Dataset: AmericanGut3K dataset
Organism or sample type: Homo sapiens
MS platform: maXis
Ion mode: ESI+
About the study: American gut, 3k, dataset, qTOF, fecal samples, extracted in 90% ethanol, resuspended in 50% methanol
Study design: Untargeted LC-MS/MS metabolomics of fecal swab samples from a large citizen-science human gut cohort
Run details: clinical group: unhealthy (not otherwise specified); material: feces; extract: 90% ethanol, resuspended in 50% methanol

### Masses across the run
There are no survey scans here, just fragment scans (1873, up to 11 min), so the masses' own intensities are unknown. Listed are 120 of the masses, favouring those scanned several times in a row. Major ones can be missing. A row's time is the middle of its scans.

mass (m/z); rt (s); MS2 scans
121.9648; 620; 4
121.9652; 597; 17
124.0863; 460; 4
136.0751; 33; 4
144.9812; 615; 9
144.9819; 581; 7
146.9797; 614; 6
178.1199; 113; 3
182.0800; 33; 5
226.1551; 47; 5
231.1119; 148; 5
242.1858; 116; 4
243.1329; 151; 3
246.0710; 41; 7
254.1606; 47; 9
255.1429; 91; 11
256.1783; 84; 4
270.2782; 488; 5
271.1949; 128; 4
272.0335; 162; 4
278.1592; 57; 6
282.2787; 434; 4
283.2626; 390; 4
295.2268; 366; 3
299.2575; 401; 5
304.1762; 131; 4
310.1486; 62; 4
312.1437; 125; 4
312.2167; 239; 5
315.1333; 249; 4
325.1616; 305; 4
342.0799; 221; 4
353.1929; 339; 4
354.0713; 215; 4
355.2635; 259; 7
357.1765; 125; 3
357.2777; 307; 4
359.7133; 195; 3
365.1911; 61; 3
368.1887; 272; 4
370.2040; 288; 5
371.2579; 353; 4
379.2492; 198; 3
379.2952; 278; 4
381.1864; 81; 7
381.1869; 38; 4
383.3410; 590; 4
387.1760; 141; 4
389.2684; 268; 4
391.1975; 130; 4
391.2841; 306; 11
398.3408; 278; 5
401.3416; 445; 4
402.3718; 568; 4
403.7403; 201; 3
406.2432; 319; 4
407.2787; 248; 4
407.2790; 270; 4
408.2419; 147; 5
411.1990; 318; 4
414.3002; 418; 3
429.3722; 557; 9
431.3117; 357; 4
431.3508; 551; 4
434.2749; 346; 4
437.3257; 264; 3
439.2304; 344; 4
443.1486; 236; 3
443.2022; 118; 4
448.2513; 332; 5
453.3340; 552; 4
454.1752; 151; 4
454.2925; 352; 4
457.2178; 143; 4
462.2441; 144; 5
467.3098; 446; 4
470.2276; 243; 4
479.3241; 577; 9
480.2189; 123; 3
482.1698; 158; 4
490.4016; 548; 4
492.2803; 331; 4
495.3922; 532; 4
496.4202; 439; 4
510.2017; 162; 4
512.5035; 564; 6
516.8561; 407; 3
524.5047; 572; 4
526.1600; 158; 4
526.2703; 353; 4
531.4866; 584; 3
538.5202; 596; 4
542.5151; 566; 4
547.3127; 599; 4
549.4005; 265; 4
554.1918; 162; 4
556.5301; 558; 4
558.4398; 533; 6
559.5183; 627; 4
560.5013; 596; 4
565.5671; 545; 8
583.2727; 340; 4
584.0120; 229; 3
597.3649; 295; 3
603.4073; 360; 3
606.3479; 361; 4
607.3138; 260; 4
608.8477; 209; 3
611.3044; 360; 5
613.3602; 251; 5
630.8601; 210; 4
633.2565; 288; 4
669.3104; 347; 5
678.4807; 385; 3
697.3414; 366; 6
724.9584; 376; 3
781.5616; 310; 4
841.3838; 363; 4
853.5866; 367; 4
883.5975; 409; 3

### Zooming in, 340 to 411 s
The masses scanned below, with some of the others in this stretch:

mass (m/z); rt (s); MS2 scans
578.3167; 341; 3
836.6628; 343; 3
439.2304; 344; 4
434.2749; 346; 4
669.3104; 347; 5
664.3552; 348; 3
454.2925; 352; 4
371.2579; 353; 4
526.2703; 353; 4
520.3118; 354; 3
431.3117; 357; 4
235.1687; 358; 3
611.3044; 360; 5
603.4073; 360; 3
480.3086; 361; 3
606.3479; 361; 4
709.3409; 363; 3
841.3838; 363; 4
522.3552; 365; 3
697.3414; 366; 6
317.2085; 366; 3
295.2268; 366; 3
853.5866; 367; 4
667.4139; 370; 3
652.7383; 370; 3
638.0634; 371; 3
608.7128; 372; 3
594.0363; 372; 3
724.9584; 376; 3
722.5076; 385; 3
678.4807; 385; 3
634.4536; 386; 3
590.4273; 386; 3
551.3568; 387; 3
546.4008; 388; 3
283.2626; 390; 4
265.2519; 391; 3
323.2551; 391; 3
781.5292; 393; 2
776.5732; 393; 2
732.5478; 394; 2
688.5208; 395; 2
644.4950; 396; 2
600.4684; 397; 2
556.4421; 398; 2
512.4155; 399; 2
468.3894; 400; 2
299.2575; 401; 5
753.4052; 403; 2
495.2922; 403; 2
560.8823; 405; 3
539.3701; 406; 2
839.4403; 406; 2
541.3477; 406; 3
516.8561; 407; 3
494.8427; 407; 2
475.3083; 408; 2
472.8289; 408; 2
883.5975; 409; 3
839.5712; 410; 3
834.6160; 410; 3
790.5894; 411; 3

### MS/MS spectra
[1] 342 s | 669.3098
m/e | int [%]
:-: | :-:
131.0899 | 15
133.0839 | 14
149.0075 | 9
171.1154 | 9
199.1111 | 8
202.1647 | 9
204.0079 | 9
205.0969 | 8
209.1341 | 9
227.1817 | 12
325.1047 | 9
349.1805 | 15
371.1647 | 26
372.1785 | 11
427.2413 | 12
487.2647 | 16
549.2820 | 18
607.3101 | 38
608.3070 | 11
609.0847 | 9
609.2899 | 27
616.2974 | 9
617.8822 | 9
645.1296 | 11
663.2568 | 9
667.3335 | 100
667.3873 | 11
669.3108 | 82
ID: Ion formula probably C31H50NaO14+. This scan alone may not settle the call.
Assigned peaks: 669.3108: C31H50NaO14+ (precursor); 607.3101: C30H48NaO11+; 549.2820: C24H46NaO12+; 427.2413: C24H36NaO5+; 371.1647: C16H28NaO8+; 199.1111: C14H15O+; 171.1154: C13H15+; 149.0075: C4H5O6+; 133.0839: C6H13O3+

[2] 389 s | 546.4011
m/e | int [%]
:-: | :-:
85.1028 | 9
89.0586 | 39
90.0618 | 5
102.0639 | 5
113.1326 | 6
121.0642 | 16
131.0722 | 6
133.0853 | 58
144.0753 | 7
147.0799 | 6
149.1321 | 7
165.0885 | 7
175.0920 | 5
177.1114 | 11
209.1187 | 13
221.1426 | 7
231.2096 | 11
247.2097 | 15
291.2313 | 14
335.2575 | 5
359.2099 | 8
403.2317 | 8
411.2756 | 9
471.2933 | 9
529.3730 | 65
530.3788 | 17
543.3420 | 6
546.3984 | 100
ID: Ion formula probably C29H56NO8+.
Assigned peaks: 546.3984: C29H56NO8+ (precursor); 529.3730: C29H53O8+; 403.2317: C20H35O8+; 291.2313: C19H31O2+; 231.2096: C17H27+; 149.1321: C11H17+; 147.0799: C10H11O+; 121.0642: C8H9O+; 113.1326: C8H17+

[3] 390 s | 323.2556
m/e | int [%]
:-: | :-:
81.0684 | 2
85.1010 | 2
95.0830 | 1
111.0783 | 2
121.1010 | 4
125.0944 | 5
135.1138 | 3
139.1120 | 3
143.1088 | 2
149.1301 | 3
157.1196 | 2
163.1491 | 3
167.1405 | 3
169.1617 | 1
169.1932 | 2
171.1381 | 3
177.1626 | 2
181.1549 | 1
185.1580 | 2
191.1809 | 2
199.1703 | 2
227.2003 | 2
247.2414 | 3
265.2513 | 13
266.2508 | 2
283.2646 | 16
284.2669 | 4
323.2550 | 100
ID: Ion formula probably C18H36NaO3+.
Assigned peaks: 323.2550: C18H36NaO3+ (precursor); 265.2513: C18H33O+; 247.2414: C18H31+; 227.2003: C14H27O2+; 181.1549: C10H22NaO+; 177.1626: C13H21+; 171.1381: C10H19O2+; 169.1932: C12H25+; 167.1405: C9H20NaO+; 139.1120: C9H15O+; 125.0944: C8H13O+; 121.1010: C9H13+; 111.0783: C5H12NaO+; 85.1010: C6H13+; 81.0684: C6H9+

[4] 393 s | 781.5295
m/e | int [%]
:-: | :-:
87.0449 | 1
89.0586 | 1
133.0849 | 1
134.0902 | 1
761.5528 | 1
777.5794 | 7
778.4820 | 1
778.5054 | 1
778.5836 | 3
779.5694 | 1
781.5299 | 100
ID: Ion formula probably C38H78NaO14+. Another ion of the same compound would help confirm this.

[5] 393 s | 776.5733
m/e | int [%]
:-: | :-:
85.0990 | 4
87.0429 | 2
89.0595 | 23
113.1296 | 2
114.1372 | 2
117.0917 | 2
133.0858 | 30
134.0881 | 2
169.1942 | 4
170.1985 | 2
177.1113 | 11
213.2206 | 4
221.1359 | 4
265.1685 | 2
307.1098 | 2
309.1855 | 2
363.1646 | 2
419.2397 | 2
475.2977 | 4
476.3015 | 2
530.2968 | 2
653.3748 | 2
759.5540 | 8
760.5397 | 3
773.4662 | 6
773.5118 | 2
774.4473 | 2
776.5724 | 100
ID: [M+NH4]+ of C38H78O14; a weak lead is CCCCCCCCCCCCOCCOCCOCCOCCOCCOCCOCCOCCOCCOCCOCCOCCOCCO or something close to it.
Assigned peaks: 776.5724: C38H82NO14+ (precursor); 760.5397: C37H78NO14+; 419.2397: C24H35O6+; 363.1646: C16H27O9+; 309.1855: C21H25O2+; 221.1359: C10H21O5+; 213.2206: C14H29O+; 177.1113: C8H17O4+; 169.1942: C12H25+; 133.0858: C6H13O3+; 117.0917: C6H13O2+; 89.0595: C4H9O2+; 87.0429: C4H7O2+
Chance of each structure for C38H78O14 [M+NH4]+: CCCCCCCCCCCCOCCOCCOCCOCCOCCOCCOCCOCCOCCOCCOCCOCCOCCO, p=37%; something else, p=63%

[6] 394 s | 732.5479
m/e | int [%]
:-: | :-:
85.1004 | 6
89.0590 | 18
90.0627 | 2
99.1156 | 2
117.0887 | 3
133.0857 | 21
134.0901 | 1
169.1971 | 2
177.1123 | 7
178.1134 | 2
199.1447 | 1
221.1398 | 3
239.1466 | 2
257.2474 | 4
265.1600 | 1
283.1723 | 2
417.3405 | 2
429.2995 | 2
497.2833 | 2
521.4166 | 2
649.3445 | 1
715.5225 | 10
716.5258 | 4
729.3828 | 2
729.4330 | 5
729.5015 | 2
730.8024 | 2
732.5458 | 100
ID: [M+NH4]+ of C36H74O13; a weak lead is CCCCCCCCCCCCOCCOCCOCCOCCOCCOCCOCCOCCOCCOCCOCCOCCO or something close to it.
Assigned peaks: 732.5458: C36H78NO13+ (precursor); 715.5225: C36H75O13+; 283.1723: C12H27O7+; 257.2474: C16H33O2+; 239.1466: C10H23O6+; 177.1123: C8H17O4+; 133.0857: C6H13O3+; 99.1156: C7H15+; 89.0590: C4H9O2+; 85.1004: C6H13+
Chance of each structure for C36H74O13 [M+NH4]+: CCCCCCCCCCCCOCCOCCOCCOCCOCCOCCOCCOCCOCCOCCOCCOCCO, p=42%; something else, p=58%

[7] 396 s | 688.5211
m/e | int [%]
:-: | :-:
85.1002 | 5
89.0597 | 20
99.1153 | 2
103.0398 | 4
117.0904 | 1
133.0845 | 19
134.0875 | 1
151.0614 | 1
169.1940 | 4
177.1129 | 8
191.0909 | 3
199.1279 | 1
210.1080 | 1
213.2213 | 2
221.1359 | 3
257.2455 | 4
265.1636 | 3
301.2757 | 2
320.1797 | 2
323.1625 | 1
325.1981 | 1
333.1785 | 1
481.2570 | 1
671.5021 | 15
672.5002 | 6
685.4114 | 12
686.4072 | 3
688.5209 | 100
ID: Ion formula probably C34H74NO12+.
Assigned peaks: 688.5209: C34H74NO12+ (precursor); 325.1981: C18H29O5+; 265.1636: C12H25O6+; 257.2455: C16H33O2+; 221.1359: C10H21O5+; 213.2213: C14H29O+; 191.0909: C8H15O5+; 169.1940: C12H25+; 133.0845: C6H13O3+; 117.0904: C6H13O2+; 99.1153: C7H15+; 89.0597: C4H9O2+; 85.1002: C6H13+

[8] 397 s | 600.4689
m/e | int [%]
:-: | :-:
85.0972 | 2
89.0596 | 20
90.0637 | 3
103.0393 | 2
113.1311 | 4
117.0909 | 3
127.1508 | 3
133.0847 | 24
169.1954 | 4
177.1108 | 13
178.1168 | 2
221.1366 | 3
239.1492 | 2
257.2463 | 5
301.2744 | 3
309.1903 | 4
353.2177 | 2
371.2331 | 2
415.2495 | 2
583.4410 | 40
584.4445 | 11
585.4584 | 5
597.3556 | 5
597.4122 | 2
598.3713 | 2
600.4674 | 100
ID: [M+NH4]+ of C30H62O10; a weak lead is Polidocanol, CCCCCCCCCCCCOCCOCCOCCOCCOCCOCCOCCOCCOCCO or something close to it. Likely class: Organooxygen compounds.
Assigned peaks: 600.4674: C30H66NO10+ (precursor); 583.4410: C30H63O10+; 415.2495: C18H39O10+; 309.1903: C14H29O7+; 257.2463: C16H33O2+; 239.1492: C10H23O6+; 221.1366: C10H21O5+; 177.1108: C8H17O4+; 169.1954: C12H25+; 133.0847: C6H13O3+; 117.0909: C6H13O2+; 113.1311: C8H17+; 103.0393: C4H7O3+; 89.0596: C4H9O2+

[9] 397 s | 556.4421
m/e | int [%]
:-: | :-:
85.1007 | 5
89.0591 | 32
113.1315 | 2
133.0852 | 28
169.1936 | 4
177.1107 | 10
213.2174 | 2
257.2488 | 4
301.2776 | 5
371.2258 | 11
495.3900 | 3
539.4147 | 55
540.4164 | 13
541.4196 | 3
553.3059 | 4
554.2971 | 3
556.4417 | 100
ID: [M+NH4]+ of C28H58O9; a weak lead is Octaethylene glycol monododecyl ether, CCCCCCCCCCCCOCCOCCOCCOCCOCCOCCOCCOCCO or something close to it.
Assigned peaks: 556.4417: C28H62NO9+ (precursor); 539.4147: C28H59O9+; 495.3900: C26H55O8+; 371.2258: C16H35O9+; 177.1107: C8H17O4+; 169.1936: C12H25+; 133.0852: C6H13O3+; 113.1315: C8H17+; 89.0591: C4H9O2+; 85.1007: C6H13+

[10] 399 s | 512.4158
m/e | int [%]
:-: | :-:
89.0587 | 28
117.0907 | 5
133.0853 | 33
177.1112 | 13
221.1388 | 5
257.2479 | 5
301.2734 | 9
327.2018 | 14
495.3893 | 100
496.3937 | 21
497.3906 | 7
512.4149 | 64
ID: [M+NH4]+ of C26H54O8; a weak lead is Dodecylheptaglycol, CCCCCCCCCCCCOCCOCCOCCOCCOCCOCCOCCO or something close to it.
Assigned peaks: 512.4149: C26H58NO8+ (precursor); 495.3893: C26H55O8+; 327.2018: C14H31O8+; 257.2479: C16H33O2+; 221.1388: C10H21O5+; 177.1112: C8H17O4+; 133.0853: C6H13O3+; 117.0907: C6H13O2+; 89.0587: C4H9O2+

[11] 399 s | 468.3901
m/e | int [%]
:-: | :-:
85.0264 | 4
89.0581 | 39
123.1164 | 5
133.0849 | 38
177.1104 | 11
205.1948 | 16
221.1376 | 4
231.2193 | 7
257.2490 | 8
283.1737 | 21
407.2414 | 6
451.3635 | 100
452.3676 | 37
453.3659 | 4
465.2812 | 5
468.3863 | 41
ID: [M+NH4]+ of C24H50O7; a weak lead is Hexaethylene glycol monododecyl ether, CCCCCCCCCCCCOCCOCCOCCOCCOCCOCCO or something close to it.
Assigned peaks: 468.3863: C24H54NO7+ (precursor); 451.3635: C24H51O7+; 283.1737: C12H27O7+; 205.1948: C15H25+; 123.1164: C9H15+

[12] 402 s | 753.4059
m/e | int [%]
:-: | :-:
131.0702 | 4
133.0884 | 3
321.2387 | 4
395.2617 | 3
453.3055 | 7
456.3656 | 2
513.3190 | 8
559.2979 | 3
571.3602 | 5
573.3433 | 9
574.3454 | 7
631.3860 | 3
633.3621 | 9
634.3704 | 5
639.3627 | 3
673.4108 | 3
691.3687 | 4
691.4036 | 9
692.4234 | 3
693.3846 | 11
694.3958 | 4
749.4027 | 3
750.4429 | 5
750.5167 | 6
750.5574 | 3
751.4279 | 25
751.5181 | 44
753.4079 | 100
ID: Losses from the precursor: C2H4O2 to 693.3846, C6H12O6 to 573.3433. Formula: undetermined. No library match.

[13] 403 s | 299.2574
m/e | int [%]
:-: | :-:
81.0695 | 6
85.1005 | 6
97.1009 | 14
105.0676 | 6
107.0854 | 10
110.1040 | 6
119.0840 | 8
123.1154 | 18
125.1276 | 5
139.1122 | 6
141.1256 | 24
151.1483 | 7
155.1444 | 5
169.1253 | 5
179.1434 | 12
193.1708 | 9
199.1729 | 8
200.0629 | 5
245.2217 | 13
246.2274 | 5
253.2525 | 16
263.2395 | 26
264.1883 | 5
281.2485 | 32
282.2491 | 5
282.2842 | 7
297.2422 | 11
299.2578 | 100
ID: Composition C18H35O3+; not identified further.

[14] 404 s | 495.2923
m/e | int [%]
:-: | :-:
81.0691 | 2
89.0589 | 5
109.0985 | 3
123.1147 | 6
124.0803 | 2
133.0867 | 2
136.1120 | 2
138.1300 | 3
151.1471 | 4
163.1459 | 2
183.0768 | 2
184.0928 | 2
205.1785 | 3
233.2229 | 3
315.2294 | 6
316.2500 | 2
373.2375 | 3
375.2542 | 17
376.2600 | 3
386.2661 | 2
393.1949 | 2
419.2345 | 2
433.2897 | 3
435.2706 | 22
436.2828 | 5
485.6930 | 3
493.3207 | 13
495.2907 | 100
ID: Ion formula probably C27H43O8+. This scan alone may not settle the call.
Assigned peaks: 495.2907: C27H43O8+ (precursor); 435.2706: C25H39O6+; 433.2897: C26H41O5+; 375.2542: C23H35O4+; 373.2375: C23H33O4+; 315.2294: C21H31O2+; 205.1785: C11H25O3+; 151.1471: C11H19+; 81.0691: C6H9+

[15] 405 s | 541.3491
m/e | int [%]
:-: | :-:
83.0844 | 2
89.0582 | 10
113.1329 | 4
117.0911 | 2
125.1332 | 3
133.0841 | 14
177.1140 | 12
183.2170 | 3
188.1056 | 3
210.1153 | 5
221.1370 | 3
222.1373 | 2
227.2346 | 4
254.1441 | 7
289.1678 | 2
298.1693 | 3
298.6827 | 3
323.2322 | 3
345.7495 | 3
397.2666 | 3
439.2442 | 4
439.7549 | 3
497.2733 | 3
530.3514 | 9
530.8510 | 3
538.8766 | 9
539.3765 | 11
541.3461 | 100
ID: By mass alone: 125.1332 C9H17+, 117.0911 C6H13O2+, 113.1329 C8H17+, 89.0582 C4H9O2+, 83.0844 C6H11+. Formula: undetermined. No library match.

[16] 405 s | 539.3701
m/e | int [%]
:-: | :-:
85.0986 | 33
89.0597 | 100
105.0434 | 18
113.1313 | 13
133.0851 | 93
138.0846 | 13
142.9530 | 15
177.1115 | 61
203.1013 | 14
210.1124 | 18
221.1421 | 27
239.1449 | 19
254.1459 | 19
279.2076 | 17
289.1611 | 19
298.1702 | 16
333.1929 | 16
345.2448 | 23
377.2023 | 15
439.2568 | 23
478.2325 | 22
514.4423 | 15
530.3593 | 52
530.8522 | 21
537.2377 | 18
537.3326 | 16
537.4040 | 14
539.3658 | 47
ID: By mass alone: 113.1313 C8H17+, 89.0597 C4H9O2+. Formula: undetermined. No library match.

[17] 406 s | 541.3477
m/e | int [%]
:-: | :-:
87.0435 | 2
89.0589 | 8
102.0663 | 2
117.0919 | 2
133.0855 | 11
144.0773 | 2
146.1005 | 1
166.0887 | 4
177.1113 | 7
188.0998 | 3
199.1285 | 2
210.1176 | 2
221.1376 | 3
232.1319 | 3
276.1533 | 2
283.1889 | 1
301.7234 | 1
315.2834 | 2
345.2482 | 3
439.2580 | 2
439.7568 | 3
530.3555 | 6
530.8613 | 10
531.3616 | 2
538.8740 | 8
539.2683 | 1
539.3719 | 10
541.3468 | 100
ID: By mass alone: 89.0589 C4H9O2+, 87.0435 C4H7O2+. Formula: undetermined. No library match.

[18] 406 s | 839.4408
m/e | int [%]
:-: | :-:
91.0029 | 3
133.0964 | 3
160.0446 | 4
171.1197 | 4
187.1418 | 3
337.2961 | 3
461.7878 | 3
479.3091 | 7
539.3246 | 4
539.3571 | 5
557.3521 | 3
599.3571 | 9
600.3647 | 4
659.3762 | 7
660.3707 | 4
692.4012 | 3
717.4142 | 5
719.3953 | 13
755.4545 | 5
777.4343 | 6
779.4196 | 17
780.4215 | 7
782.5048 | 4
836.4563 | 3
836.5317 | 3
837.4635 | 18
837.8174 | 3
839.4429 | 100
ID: Ion formula probably C41H68NaO16+. This scan alone may not settle the call.
Assigned peaks: 839.4429: C41H68NaO16+ (precursor); 777.4343: C40H66NaO13+; 659.3762: C35H56NaO10+; 557.3521: C26H53O12+; 479.3091: C29H44NaO4+; 91.0029: C2H3O4+

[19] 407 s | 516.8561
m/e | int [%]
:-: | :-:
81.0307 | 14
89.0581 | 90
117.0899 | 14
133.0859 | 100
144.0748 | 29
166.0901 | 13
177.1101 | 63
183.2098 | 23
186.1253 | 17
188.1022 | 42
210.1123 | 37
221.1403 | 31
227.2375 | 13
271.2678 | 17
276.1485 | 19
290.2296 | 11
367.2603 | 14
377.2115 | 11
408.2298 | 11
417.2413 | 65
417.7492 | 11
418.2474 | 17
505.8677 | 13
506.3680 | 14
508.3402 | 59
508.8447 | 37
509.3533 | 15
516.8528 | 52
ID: By mass alone: 144.0748 C5H10N3O2+, 89.0581 C4H9O2+. Formula: undetermined. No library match.

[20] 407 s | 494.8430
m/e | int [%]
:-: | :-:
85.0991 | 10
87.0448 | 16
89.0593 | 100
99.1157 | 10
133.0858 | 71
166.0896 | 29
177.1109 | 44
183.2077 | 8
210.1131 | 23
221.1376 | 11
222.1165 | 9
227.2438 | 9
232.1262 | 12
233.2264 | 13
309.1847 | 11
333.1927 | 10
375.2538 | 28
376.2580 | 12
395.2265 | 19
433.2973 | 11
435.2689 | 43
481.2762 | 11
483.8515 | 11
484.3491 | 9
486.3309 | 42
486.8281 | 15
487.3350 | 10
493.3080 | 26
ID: By mass alone: 99.1157 C7H15+, 89.0593 C4H9O2+, 87.0448 C4H7O2+. Formula: undetermined. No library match.

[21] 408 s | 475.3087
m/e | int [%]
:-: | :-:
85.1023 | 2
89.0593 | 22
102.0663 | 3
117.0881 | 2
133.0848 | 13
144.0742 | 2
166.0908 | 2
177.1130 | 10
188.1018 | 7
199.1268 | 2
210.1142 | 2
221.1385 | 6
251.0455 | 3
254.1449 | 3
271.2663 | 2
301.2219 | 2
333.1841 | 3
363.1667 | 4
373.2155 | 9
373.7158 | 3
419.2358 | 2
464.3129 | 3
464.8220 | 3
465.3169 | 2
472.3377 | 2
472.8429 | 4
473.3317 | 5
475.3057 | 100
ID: By mass alone: 89.0593 C4H9O2+. Formula: undetermined. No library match.

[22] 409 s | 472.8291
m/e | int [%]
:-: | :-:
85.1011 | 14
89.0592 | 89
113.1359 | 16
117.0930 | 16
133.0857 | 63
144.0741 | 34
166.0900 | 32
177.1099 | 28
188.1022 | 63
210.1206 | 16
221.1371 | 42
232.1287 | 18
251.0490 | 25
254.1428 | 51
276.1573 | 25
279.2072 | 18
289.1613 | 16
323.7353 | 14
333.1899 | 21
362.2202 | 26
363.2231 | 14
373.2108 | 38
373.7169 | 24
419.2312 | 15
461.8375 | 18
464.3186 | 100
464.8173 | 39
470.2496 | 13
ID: By mass alone: 89.0592 C4H9O2+, 85.1011 C6H13+. Formula: undetermined. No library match.

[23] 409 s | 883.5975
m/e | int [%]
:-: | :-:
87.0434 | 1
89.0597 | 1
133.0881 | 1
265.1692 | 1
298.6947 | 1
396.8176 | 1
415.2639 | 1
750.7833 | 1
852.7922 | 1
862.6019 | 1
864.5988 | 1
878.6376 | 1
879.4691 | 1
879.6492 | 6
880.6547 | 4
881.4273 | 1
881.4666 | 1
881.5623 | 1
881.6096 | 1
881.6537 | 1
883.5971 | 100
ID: Ion formula probably C43H88NaO16+. Another ion of the same compound would help confirm this.

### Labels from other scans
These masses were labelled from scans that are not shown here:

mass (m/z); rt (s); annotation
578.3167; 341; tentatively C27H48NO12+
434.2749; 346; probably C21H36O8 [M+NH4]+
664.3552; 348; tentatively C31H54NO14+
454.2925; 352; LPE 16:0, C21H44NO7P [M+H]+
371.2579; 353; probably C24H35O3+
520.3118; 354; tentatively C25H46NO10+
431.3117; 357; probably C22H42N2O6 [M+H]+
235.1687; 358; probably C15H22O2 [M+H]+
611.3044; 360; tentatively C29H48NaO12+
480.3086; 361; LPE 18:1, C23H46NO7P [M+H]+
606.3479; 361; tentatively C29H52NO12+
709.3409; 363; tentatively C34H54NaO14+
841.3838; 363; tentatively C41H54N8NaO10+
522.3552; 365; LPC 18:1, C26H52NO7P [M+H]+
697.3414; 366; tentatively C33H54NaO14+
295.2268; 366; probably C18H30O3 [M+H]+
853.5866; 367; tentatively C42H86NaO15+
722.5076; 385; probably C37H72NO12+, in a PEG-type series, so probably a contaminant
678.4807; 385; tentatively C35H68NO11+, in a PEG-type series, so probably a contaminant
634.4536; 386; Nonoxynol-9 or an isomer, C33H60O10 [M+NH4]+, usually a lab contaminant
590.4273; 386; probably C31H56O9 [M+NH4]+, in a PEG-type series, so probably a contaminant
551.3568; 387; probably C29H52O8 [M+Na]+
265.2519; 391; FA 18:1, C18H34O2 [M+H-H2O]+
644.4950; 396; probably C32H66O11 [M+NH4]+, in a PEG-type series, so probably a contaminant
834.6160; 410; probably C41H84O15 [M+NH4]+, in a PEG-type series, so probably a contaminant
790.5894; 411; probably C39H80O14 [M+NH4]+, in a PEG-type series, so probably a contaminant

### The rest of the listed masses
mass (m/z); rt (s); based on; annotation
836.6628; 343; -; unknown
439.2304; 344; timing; probably [M+Na]+ of the molecule that gives 434.2749 (C21H36O8)
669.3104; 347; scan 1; tentatively C31H50NaO14+
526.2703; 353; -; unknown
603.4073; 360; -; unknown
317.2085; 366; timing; probably [M+Na]+ of the molecule that gives 295.2268 (C18H30O3)
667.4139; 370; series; probably an ethoxylated polymer, one of a series with steps of C2H4O
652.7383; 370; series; probably an ethoxylated polymer, one of a series with steps of C2H4O
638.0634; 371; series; probably an ethoxylated polymer, one of a series with steps of C2H4O
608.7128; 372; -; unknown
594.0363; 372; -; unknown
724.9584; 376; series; probably an ethoxylated polymer, one of a series with steps of C2H4O
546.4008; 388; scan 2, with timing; probably [M+NH4]+ of the molecule that gives 551.3568 (C29H52O8)
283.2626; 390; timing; probably [M+H]+ of the molecule that gives 265.2519 (FA 18:1)
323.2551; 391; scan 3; tentatively C18H36NaO3+
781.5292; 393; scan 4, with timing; probably [M+Na]+ of the molecule that gives 776.5732 (C38H78O14), usually a lab contaminant
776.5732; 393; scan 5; tentatively CCCCCCCCCCCCOCCOCCOCCOCCOCCOCCOCCOCCOCCOCCOCCOCCOCCO or an isomer, C38H78O14 [M+NH4]+, usually a lab contaminant
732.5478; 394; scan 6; tentatively CCCCCCCCCCCCOCCOCCOCCOCCOCCOCCOCCOCCOCCOCCOCCOCCO or an isomer, C36H74O13 [M+NH4]+, usually a lab contaminant
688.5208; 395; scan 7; tentatively C34H74NO12+, in a PEG-type series, so probably a contaminant
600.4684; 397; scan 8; tentatively Polidocanol or an isomer, C30H62O10 [M+NH4]+, usually a lab contaminant
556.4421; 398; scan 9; tentatively Octaethylene glycol monododecyl ether or an isomer, C28H58O9 [M+NH4]+, usually a lab contaminant
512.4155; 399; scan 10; tentatively Dodecylheptaglycol or an isomer, C26H54O8 [M+NH4]+, usually a lab contaminant
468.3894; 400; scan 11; tentatively Hexaethylene glycol monododecyl ether or an isomer, C24H50O7 [M+NH4]+, usually a lab contaminant
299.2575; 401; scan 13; probably C18H35O3+
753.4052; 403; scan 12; unknown
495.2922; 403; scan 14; tentatively C27H43O8+
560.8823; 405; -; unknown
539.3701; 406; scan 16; unknown
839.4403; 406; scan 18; tentatively C41H68NaO16+
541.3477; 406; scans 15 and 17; unknown
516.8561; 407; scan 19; unknown
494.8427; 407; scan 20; unknown
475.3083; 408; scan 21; unknown
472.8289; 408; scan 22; unknown
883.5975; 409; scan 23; tentatively C43H88NaO16+
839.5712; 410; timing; probably [M+Na]+ of the molecule that gives 834.6160 (C41H84O15), in a PEG-type series, so probably a contaminant

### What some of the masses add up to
- At 346 s, 2 masses probably come from one molecule, C21H36O8: 434.2749 [M+NH4]+ and 439.2304 [M+Na]+.
- At 366 s, 2 masses probably come from one molecule, C18H30O3: 295.2268 [M+H]+ and 317.2085 [M+Na]+.
- At 387 s, 2 masses probably come from one molecule, C29H52O8: 551.3568 [M+Na]+ and 546.4008 [M+NH4]+.
- At 391 s, 2 masses probably come from one molecule, FA 18:1 (C18H34O2): 265.2519 [M+H-H2O]+ and 283.2626 [M+H]+.
- At 393 s, 2 masses probably come from one molecule, tentatively CCCCCCCCCCCCOCCOCCOCCOCCOCCOCCOCCOCCOCCOCCOCCOCCOCCO or an isomer (C38H78O14), usually a lab contaminant: 776.5732 [M+NH4]+ and 781.5292 [M+Na]+.
- At 410 s, 2 masses probably come from one molecule, C41H84O15, in a PEG-type series, so probably a contaminant: 834.6160 [M+NH4]+ and 839.5712 [M+Na]+.